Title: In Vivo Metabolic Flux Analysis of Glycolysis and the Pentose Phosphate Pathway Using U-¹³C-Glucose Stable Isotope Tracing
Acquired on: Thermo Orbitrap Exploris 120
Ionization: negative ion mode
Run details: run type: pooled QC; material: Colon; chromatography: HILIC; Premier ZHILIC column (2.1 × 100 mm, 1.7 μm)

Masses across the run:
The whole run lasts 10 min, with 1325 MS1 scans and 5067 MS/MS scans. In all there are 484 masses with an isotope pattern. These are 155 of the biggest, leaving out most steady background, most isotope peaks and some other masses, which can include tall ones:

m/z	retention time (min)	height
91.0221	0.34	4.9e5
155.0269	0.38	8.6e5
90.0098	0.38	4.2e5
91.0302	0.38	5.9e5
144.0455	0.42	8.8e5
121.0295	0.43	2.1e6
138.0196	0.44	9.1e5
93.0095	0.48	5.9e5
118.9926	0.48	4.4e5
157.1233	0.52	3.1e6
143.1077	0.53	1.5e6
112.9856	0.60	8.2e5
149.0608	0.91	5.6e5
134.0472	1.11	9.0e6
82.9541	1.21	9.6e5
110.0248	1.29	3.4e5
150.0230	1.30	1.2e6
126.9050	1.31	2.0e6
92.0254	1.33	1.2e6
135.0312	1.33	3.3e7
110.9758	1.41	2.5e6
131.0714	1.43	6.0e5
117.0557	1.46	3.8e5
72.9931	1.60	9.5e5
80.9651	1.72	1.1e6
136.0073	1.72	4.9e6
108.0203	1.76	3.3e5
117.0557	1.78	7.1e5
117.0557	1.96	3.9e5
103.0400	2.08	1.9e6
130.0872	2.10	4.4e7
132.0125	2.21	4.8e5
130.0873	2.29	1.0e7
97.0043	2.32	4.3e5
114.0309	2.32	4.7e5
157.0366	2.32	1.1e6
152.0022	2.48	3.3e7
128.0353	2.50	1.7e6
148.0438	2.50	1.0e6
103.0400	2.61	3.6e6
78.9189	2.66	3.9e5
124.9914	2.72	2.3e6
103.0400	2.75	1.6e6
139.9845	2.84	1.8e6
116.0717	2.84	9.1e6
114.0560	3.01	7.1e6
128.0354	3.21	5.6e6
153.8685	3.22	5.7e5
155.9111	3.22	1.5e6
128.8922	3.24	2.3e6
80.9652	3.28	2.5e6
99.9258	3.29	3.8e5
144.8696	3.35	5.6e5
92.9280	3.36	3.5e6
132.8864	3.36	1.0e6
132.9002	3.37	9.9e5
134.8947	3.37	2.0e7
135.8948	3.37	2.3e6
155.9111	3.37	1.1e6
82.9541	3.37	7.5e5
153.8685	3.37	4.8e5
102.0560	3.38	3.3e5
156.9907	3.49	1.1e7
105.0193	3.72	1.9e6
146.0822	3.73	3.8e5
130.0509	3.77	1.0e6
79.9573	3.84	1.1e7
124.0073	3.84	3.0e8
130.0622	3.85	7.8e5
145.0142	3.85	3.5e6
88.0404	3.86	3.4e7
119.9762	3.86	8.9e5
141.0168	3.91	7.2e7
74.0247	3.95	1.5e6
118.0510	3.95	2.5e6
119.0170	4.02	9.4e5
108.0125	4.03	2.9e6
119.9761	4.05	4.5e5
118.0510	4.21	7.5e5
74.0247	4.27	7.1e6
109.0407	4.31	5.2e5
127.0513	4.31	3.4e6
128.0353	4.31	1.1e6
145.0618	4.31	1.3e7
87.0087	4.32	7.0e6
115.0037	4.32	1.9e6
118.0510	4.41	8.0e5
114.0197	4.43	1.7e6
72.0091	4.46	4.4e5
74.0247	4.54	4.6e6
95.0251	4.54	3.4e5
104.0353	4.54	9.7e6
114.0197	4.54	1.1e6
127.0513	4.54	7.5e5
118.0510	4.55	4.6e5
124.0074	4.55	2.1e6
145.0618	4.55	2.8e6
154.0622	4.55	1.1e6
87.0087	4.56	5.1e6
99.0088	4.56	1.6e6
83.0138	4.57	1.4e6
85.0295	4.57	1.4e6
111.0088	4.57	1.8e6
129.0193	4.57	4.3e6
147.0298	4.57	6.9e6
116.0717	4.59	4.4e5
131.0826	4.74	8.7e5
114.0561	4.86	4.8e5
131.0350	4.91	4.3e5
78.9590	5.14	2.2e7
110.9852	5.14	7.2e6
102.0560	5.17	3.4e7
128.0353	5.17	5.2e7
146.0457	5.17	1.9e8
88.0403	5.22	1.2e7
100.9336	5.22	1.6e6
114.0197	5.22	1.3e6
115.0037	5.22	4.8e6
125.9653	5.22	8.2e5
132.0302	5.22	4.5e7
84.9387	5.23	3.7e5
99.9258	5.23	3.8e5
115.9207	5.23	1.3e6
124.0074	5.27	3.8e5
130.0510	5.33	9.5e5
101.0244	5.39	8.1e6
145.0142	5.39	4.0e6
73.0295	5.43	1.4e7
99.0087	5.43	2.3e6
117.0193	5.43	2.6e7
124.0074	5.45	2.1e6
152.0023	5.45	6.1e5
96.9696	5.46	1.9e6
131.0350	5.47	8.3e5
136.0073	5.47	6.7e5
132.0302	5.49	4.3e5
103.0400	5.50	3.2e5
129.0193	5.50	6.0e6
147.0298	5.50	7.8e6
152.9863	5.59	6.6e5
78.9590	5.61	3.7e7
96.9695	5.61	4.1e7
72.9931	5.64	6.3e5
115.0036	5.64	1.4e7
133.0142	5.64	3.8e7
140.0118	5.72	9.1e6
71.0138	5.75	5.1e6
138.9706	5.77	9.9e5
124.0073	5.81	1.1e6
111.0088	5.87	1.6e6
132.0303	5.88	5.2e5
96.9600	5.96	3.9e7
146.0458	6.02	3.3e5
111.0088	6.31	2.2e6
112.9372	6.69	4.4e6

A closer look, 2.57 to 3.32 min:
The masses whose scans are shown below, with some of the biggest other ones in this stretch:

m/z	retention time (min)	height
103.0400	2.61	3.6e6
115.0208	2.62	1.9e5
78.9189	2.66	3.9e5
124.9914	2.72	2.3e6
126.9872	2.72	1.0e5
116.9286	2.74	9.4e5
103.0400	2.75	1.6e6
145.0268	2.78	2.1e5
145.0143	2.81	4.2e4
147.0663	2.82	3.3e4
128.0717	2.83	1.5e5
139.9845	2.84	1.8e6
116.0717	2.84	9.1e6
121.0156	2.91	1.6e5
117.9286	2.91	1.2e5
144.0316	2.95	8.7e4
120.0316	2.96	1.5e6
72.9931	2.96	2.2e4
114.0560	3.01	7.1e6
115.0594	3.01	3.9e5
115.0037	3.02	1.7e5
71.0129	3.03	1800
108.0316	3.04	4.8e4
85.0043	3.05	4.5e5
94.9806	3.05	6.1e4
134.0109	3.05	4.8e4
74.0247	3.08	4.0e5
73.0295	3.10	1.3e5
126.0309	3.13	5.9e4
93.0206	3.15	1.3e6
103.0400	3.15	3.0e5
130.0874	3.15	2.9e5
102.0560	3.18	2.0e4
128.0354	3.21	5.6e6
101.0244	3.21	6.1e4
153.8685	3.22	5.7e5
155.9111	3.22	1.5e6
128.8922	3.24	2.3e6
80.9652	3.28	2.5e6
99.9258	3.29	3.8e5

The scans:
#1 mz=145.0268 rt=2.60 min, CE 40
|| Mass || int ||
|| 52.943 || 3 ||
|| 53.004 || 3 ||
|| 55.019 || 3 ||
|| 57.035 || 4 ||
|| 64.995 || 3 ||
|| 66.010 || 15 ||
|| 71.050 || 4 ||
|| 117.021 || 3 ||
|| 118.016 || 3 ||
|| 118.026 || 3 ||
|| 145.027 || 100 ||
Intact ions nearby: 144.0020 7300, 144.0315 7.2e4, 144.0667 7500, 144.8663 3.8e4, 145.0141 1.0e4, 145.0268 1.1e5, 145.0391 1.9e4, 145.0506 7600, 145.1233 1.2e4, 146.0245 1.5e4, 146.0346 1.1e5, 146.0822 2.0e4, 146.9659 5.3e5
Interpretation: Composition C5HN6-; not identified further. A better scan would help confirm this.

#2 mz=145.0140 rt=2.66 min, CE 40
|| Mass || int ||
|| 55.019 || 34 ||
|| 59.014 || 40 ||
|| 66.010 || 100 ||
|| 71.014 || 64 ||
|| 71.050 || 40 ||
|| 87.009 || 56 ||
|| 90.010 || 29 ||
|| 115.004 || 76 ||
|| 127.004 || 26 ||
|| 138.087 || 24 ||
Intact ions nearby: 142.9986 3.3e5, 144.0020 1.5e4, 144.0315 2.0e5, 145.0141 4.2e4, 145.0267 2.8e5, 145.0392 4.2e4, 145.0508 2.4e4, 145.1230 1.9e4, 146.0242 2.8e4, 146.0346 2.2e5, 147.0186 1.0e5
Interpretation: Composition C5H5O5-; not identified further. A better scan would help confirm this. Confidence 0.94. The spectrum may be mixed.
Annotated peaks:
  m/z 55.019 C3H3O- (loss of C2H2O4)
  m/z 59.014 C2H3O2- (loss of C3H2O3)
  m/z 71.014 C3H3O2- (loss of C2H2O3)
  m/z 87.009 C3H3O3- (loss of C2H2O2)
  m/z 115.004 C4H3O4- (loss of CH2O)
  m/z 127.004 C5H3O4- (loss of H2O)

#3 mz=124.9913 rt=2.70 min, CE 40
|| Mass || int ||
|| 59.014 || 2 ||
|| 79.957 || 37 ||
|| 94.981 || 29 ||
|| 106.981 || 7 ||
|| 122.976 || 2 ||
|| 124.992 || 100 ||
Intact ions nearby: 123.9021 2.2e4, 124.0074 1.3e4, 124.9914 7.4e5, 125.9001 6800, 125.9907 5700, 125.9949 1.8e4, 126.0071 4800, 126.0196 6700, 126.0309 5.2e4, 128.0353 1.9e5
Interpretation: [M-H]- of C2H6O4S, probably Isethionic acid, O=S(=O)(O)CCO. Confidence 0.88. Class: Organic sulfonic acids and derivatives.
Ranked candidates for C2H6O4S [M-H]-:
  Isethionic acid, O=S(=O)(O)CCO: 0.88
  other: 0.12
Annotated peaks:
  m/z 59.014 C2H3O2- (loss of H2O2S)
  m/z 94.981 CH3O3S- (loss of CH2O)
  m/z 106.981 C2H3O3S- (loss of H2O)
  m/z 124.992 C2H5O4S- precursor

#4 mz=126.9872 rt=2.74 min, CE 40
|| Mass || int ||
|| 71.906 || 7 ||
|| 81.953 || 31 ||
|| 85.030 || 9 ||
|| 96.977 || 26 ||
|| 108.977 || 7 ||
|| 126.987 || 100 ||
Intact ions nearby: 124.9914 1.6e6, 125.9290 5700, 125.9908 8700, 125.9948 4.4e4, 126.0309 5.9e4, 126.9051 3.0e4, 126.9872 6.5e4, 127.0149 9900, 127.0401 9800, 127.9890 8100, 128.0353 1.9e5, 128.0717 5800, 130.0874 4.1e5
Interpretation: Likely inorganic or metal-containing ion. Confidence 0.65. The spectrum may be mixed.

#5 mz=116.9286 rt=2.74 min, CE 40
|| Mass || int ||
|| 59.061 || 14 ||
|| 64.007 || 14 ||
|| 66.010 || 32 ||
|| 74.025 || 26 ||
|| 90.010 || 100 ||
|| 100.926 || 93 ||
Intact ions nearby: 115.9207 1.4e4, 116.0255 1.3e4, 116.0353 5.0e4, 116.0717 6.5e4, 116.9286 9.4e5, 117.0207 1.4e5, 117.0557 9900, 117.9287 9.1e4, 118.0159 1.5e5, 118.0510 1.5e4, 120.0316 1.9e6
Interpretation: No confident match or formula.

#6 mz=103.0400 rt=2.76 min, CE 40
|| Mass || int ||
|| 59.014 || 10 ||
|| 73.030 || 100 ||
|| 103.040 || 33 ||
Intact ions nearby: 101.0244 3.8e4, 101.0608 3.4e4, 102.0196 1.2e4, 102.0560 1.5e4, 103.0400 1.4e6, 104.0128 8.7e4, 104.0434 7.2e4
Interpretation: Composition C4H7O3-; not identified further. Confidence 1.00.
Annotated peaks:
  m/z 59.014 C2H3O2- (loss of C2H4O)
  m/z 73.030 C3H5O2- (loss of CH2O)
  m/z 103.040 C4H7O3- precursor

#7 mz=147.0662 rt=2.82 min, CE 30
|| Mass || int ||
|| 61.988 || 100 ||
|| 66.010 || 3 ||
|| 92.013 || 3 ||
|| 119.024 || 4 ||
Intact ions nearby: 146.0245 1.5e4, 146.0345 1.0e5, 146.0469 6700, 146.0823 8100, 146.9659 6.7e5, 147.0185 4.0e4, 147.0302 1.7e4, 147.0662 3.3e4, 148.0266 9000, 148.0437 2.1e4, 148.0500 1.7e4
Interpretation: Composition C6H11O4-; not identified further. Much of the strong signal is not assigned to this ion. The spectrum may be mixed.

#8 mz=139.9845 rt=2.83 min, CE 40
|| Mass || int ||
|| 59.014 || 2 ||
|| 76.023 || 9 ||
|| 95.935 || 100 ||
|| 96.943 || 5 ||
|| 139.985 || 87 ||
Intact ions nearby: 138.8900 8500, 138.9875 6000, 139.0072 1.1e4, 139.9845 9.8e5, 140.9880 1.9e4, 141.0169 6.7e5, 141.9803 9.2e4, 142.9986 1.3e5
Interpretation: Tentatively [hydroxysulfonothioyl(methyl)amino]methane, CN(C)S(=O)(O)=S (C2H7NO2S2, [M-H]-). Confidence 0.51.
Ranked candidates for C2H7NO2S2 [M-H]-:
  [hydroxysulfonothioyl(methyl)amino]methane, CN(C)S(=O)(O)=S: 0.51
  Thiotaurine, NCCS(=O)(O)=S: 0.12
  (hydroxysulfonothioylamino)ethane, CCNS(=O)(O)=S: 0.04
  other: 0.33
Annotated peaks:
  m/z 76.023 C2H6NS- (loss of O2S)
  m/z 96.943 HO2S2- (loss of C2H5N)
  m/z 139.985 C2H6NO2S2- precursor

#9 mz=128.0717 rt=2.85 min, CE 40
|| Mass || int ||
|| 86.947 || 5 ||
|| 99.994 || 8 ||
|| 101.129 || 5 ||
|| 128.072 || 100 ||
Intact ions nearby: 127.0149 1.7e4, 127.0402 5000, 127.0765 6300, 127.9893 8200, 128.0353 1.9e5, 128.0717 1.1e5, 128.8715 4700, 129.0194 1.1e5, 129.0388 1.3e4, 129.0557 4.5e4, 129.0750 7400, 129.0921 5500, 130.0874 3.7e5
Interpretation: Composition C6H10NO2-; not identified further. The spectrum may be mixed.

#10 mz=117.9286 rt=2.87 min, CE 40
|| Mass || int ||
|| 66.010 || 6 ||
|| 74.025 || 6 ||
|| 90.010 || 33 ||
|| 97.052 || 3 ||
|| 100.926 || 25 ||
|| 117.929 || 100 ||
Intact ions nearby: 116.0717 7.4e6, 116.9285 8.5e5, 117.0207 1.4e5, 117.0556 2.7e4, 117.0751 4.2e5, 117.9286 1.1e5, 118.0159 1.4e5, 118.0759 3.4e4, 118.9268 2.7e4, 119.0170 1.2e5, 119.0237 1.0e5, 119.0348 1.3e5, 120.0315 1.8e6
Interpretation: No annotation. The spectrum may be mixed.

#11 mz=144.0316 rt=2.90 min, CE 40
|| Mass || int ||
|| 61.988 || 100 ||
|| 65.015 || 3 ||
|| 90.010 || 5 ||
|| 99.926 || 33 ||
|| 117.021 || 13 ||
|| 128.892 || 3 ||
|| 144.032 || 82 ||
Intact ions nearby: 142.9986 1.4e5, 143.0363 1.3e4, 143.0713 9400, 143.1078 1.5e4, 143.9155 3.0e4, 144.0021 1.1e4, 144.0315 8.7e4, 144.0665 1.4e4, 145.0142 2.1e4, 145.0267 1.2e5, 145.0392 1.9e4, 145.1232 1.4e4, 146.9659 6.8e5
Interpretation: Ion formula probably C6H2N5-. Much of the strong signal is not assigned to this ion.

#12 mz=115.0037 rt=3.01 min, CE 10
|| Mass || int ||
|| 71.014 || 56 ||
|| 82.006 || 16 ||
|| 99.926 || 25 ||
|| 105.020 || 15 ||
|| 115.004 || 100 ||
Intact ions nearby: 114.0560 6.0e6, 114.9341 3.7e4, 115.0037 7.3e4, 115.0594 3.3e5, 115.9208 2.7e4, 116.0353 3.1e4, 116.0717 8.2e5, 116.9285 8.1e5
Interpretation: Ion C4H3O4-, likely [M-H]- of C4H4O4; structure open. Confidence 0.98.
Ranked candidates for C4H4O4 [M-H]-:
  Fumaric acid, O=C(O)C=CC(=O)O: 0.43
  2-methyl-3-oxooxirane-2-carboxylic acid, CC1(C(=O)O)OC1=O: 0.06
  3-hydroxy-4-oxobut-2-enoic acid, O=CC(O)=CC(=O)O: 0.05
  other: 0.46
Annotated peaks:
  m/z 71.014 C3H3O2- (loss of CO2)
  m/z 115.004 C4H3O4- precursor

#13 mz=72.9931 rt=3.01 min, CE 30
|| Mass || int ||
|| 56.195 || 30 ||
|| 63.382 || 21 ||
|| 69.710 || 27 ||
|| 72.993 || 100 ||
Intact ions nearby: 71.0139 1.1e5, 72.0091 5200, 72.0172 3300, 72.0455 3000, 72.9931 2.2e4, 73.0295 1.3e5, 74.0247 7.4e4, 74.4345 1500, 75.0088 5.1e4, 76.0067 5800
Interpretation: Composition C2HO3-; not identified further. Another ion of the same compound would help confirm this. The spectrum may be mixed.

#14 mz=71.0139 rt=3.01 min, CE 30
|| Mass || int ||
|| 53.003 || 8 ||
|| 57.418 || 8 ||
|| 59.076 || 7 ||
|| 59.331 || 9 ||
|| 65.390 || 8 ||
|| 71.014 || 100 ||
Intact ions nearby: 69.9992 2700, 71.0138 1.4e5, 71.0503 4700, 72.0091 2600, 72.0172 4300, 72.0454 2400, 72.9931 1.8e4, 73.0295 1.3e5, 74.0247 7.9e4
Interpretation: Composition C3H3O2-; not identified further. Possibly formed in the source.

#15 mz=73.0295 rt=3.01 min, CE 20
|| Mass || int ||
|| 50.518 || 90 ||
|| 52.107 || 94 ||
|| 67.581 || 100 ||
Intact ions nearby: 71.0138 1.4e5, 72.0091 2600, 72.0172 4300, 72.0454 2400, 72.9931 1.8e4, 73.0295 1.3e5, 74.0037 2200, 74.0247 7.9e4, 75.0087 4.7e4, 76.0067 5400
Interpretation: Composition C3H5O2-; not identified further. Possibly formed in the source. Much of the strong signal is not assigned to this ion.

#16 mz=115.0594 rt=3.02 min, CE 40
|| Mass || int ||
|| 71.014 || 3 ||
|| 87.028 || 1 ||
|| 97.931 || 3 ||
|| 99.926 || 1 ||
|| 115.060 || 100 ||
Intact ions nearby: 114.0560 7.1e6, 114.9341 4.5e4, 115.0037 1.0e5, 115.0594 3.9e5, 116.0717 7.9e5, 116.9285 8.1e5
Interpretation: Composition C5H8NO2-; not identified further. What was isolated is the M+1 isotope of that ion.

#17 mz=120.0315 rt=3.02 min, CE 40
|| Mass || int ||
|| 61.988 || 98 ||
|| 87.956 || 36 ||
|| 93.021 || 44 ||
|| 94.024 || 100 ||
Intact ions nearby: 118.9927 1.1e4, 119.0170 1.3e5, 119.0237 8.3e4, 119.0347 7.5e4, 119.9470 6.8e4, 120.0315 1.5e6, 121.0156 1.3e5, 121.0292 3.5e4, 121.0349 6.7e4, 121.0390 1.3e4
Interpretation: Ion formula probably C4H2N5-. A better scan would help confirm this. Much of the strong signal is not assigned to this ion.

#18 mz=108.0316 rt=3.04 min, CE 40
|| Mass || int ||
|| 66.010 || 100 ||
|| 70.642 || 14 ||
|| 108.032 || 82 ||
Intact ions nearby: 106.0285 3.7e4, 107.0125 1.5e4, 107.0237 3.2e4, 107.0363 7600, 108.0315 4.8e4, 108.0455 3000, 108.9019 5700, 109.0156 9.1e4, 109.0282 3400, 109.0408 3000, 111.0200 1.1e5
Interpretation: Composition C3H2N5-; not identified further. Possibly formed in the source. Confidence 0.97.

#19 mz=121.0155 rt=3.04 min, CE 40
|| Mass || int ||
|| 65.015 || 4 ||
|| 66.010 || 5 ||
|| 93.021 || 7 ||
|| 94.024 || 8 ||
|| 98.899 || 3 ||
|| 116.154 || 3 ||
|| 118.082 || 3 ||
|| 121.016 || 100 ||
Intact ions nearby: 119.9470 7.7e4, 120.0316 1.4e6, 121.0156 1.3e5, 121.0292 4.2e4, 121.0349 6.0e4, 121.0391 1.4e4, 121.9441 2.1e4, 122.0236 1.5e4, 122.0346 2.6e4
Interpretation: Ion formula probably C4HN4O-.

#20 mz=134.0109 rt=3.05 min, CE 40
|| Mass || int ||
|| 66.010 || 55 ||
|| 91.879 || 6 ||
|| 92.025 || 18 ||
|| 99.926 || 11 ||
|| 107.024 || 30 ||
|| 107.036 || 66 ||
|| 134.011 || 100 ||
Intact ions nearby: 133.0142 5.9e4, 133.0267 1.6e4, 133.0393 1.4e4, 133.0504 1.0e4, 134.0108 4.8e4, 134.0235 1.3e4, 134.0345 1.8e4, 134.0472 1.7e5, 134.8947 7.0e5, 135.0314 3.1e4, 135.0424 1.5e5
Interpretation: Not annotated. The spectrum may be mixed.

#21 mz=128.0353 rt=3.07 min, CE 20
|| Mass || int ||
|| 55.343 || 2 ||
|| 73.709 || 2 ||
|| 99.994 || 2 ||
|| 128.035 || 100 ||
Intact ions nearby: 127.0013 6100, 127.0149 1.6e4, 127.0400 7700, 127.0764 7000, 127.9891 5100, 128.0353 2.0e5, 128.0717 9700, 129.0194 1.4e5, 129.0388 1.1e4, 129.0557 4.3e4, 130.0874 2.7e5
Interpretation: Composition C5H6NO3-; not identified further. A better scan would help confirm this.

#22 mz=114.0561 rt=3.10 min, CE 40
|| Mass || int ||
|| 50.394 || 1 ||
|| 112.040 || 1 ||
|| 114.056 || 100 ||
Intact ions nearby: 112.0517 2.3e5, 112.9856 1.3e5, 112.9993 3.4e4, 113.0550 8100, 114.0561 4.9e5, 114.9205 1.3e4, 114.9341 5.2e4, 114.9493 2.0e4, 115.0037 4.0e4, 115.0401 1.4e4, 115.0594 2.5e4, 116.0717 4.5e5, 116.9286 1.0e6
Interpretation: Composition C5H8NO2-; not identified further. A better scan would help confirm this.

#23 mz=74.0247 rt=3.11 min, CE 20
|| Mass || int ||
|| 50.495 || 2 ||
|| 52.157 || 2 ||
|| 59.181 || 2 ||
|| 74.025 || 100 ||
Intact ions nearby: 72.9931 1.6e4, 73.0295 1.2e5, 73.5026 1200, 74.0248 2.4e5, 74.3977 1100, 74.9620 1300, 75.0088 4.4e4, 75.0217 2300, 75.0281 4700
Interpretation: Ion formula probably C2H4NO2-. A better scan would help confirm this.

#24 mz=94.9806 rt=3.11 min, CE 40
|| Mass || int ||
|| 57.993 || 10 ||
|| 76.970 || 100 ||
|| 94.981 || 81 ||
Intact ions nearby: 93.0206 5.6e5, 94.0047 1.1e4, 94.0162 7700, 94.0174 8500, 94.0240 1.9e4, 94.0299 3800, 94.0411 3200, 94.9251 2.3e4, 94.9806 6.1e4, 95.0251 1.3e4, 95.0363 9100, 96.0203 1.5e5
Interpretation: Ion formula probably CH3O3S-. Possibly formed in the source. Confidence 0.88.
Annotated peaks:
  m/z 76.970 CHO2S- (loss of H2O)
  m/z 94.981 CH3O3S- precursor

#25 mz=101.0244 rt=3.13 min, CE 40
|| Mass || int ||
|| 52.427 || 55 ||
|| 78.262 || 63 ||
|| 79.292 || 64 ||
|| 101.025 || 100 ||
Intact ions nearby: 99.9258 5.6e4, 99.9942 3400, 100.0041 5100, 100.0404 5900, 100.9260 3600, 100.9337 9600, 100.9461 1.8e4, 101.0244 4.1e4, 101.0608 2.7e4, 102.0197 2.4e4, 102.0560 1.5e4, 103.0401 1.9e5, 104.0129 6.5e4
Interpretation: Composition C4H5O3-; not identified further. A better scan would help confirm this. The spectrum may be mixed.

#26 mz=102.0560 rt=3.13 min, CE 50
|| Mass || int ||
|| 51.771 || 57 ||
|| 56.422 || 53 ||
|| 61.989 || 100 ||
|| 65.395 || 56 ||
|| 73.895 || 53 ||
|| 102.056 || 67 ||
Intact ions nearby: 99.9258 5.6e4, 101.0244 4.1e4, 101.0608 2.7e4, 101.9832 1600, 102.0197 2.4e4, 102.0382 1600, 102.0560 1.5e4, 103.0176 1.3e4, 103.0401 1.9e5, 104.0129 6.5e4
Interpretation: Ion formula probably C4H8NO2-. A better scan would help confirm this. Much of the strong signal is not assigned to this ion. The spectrum may be mixed.

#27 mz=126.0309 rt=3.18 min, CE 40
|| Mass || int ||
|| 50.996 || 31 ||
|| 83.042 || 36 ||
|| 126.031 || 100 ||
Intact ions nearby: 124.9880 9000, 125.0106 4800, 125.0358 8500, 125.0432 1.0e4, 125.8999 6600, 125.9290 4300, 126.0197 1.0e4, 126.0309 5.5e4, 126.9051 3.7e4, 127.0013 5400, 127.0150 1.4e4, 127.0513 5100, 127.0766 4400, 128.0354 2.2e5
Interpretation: Composition C4H4N3O2-; not identified further. A better scan would help confirm this.

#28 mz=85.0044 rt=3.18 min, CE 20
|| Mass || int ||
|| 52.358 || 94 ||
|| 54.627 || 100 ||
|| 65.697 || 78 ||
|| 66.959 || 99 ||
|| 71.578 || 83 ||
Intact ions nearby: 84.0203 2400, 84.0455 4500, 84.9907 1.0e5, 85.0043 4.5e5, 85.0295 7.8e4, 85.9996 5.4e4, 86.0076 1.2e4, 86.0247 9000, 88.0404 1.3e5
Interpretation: Ion formula probably C2HN2O2-. Possibly formed in the source. Much of the strong signal is not assigned to this ion.

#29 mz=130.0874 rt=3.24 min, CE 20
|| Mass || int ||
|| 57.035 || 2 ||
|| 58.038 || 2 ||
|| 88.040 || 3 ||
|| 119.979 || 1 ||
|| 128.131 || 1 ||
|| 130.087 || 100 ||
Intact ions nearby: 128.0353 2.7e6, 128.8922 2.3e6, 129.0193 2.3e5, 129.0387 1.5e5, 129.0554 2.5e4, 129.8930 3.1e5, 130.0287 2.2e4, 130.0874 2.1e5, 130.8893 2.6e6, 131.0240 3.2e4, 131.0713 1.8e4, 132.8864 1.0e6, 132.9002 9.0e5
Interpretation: Composition C6H12NO2-; not identified further. Confidence 0.98.
Annotated peaks:
  m/z 57.035 C3H5O- (loss of C3H7NO)
  m/z 88.040 C3H6NO2- (loss of C3H6)
  m/z 130.087 C6H12NO2- precursor

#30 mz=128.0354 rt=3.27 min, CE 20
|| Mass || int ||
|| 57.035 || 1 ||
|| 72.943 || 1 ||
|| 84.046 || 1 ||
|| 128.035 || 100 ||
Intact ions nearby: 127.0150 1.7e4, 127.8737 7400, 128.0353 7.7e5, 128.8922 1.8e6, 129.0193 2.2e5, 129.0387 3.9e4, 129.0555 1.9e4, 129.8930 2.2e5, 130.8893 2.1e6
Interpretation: Composition C5H6NO3-; not identified further. Confidence 0.97.
Annotated peaks:
  m/z 57.035 C3H5O- (loss of C2HNO2)
  m/z 84.046 C4H6NO- (loss of CO2)
  m/z 128.035 C5H6NO3- precursor

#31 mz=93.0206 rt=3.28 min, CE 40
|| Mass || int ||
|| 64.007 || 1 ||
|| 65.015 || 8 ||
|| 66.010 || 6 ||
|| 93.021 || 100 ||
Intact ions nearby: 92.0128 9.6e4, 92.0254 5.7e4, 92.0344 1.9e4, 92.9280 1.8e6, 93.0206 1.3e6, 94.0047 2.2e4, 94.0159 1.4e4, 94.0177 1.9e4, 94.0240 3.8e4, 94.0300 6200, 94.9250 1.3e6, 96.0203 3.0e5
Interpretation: Ion C3HN4-, likely [M-H]- of C3H2N4; structure open. The spectrum may be mixed.

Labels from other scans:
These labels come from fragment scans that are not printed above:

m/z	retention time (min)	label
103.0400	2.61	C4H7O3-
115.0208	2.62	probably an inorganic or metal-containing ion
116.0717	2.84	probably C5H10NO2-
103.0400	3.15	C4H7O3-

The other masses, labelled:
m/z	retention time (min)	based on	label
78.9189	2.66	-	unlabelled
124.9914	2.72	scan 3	likely Isethionic acid, C2H6O4S [M-H]-
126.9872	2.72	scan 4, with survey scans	probably an isotope peak of 124.9914
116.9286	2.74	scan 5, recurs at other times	unlabelled (perhaps background, or a peak's tail)
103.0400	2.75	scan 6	C4H7O3-
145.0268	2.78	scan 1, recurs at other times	probably C5HN6- (perhaps background, or a peak's tail)
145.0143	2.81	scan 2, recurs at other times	probably C5H5O5- (the spectrum may be mixed) (perhaps background, or a peak's tail)
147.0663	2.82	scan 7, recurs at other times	probably C6H11O4- (the spectrum may be mixed) (perhaps background, or a peak's tail)
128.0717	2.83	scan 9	probably C6H10NO2- (the spectrum may be mixed)
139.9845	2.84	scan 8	tentatively [hydroxysulfonothioyl(methyl)amino]methane, C2H7NO2S2 [M-H]-
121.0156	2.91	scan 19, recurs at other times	tentatively C4HN4O- (perhaps background, or a peak's tail)
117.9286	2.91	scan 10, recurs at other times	unlabelled (perhaps background, or a peak's tail)
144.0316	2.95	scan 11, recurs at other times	tentatively C6H2N5- (the spectrum may be mixed) (perhaps background, or a peak's tail)
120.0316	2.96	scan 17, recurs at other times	tentatively C4H2N5- (the spectrum may be mixed) (perhaps background, or a peak's tail)
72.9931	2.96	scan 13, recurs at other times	probably C2HO3- (the spectrum may be mixed) (perhaps background, or a peak's tail)
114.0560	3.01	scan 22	probably C5H8NO2-
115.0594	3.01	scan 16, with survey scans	probably an isotope peak of 114.0560
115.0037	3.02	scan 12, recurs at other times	probably C4H4O4 [M-H]- (perhaps background, or a peak's tail)
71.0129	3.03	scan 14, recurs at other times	probably C3H3O2- (perhaps background, or a peak's tail)
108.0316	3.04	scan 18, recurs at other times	probably C3H2N5- (perhaps background, or a peak's tail)
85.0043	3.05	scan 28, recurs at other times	tentatively C2HN2O2- (the spectrum may be mixed) (perhaps background, or a peak's tail)
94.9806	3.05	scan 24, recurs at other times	tentatively CH3O3S- (perhaps background, or a peak's tail)
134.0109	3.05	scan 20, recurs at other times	unlabelled (perhaps background, or a peak's tail)
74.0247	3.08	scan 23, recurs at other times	tentatively C2H4NO2- (perhaps background, or a peak's tail)
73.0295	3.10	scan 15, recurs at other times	probably C3H5O2- (the spectrum may be mixed) (perhaps background, or a peak's tail)
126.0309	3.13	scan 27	probably C4H4N3O2-
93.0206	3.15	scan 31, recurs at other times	probably C3H2N4 [M-H]- (the spectrum may be mixed) (perhaps background, or a peak's tail)
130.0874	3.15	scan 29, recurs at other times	C6H12NO2- (perhaps background, or a peak's tail)
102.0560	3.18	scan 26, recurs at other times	tentatively C4H8NO2- (the spectrum may be mixed) (perhaps background, or a peak's tail)
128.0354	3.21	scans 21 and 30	probably C5H6NO3-
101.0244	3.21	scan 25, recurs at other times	probably C4H5O3- (the spectrum may be mixed) (perhaps background, or a peak's tail)
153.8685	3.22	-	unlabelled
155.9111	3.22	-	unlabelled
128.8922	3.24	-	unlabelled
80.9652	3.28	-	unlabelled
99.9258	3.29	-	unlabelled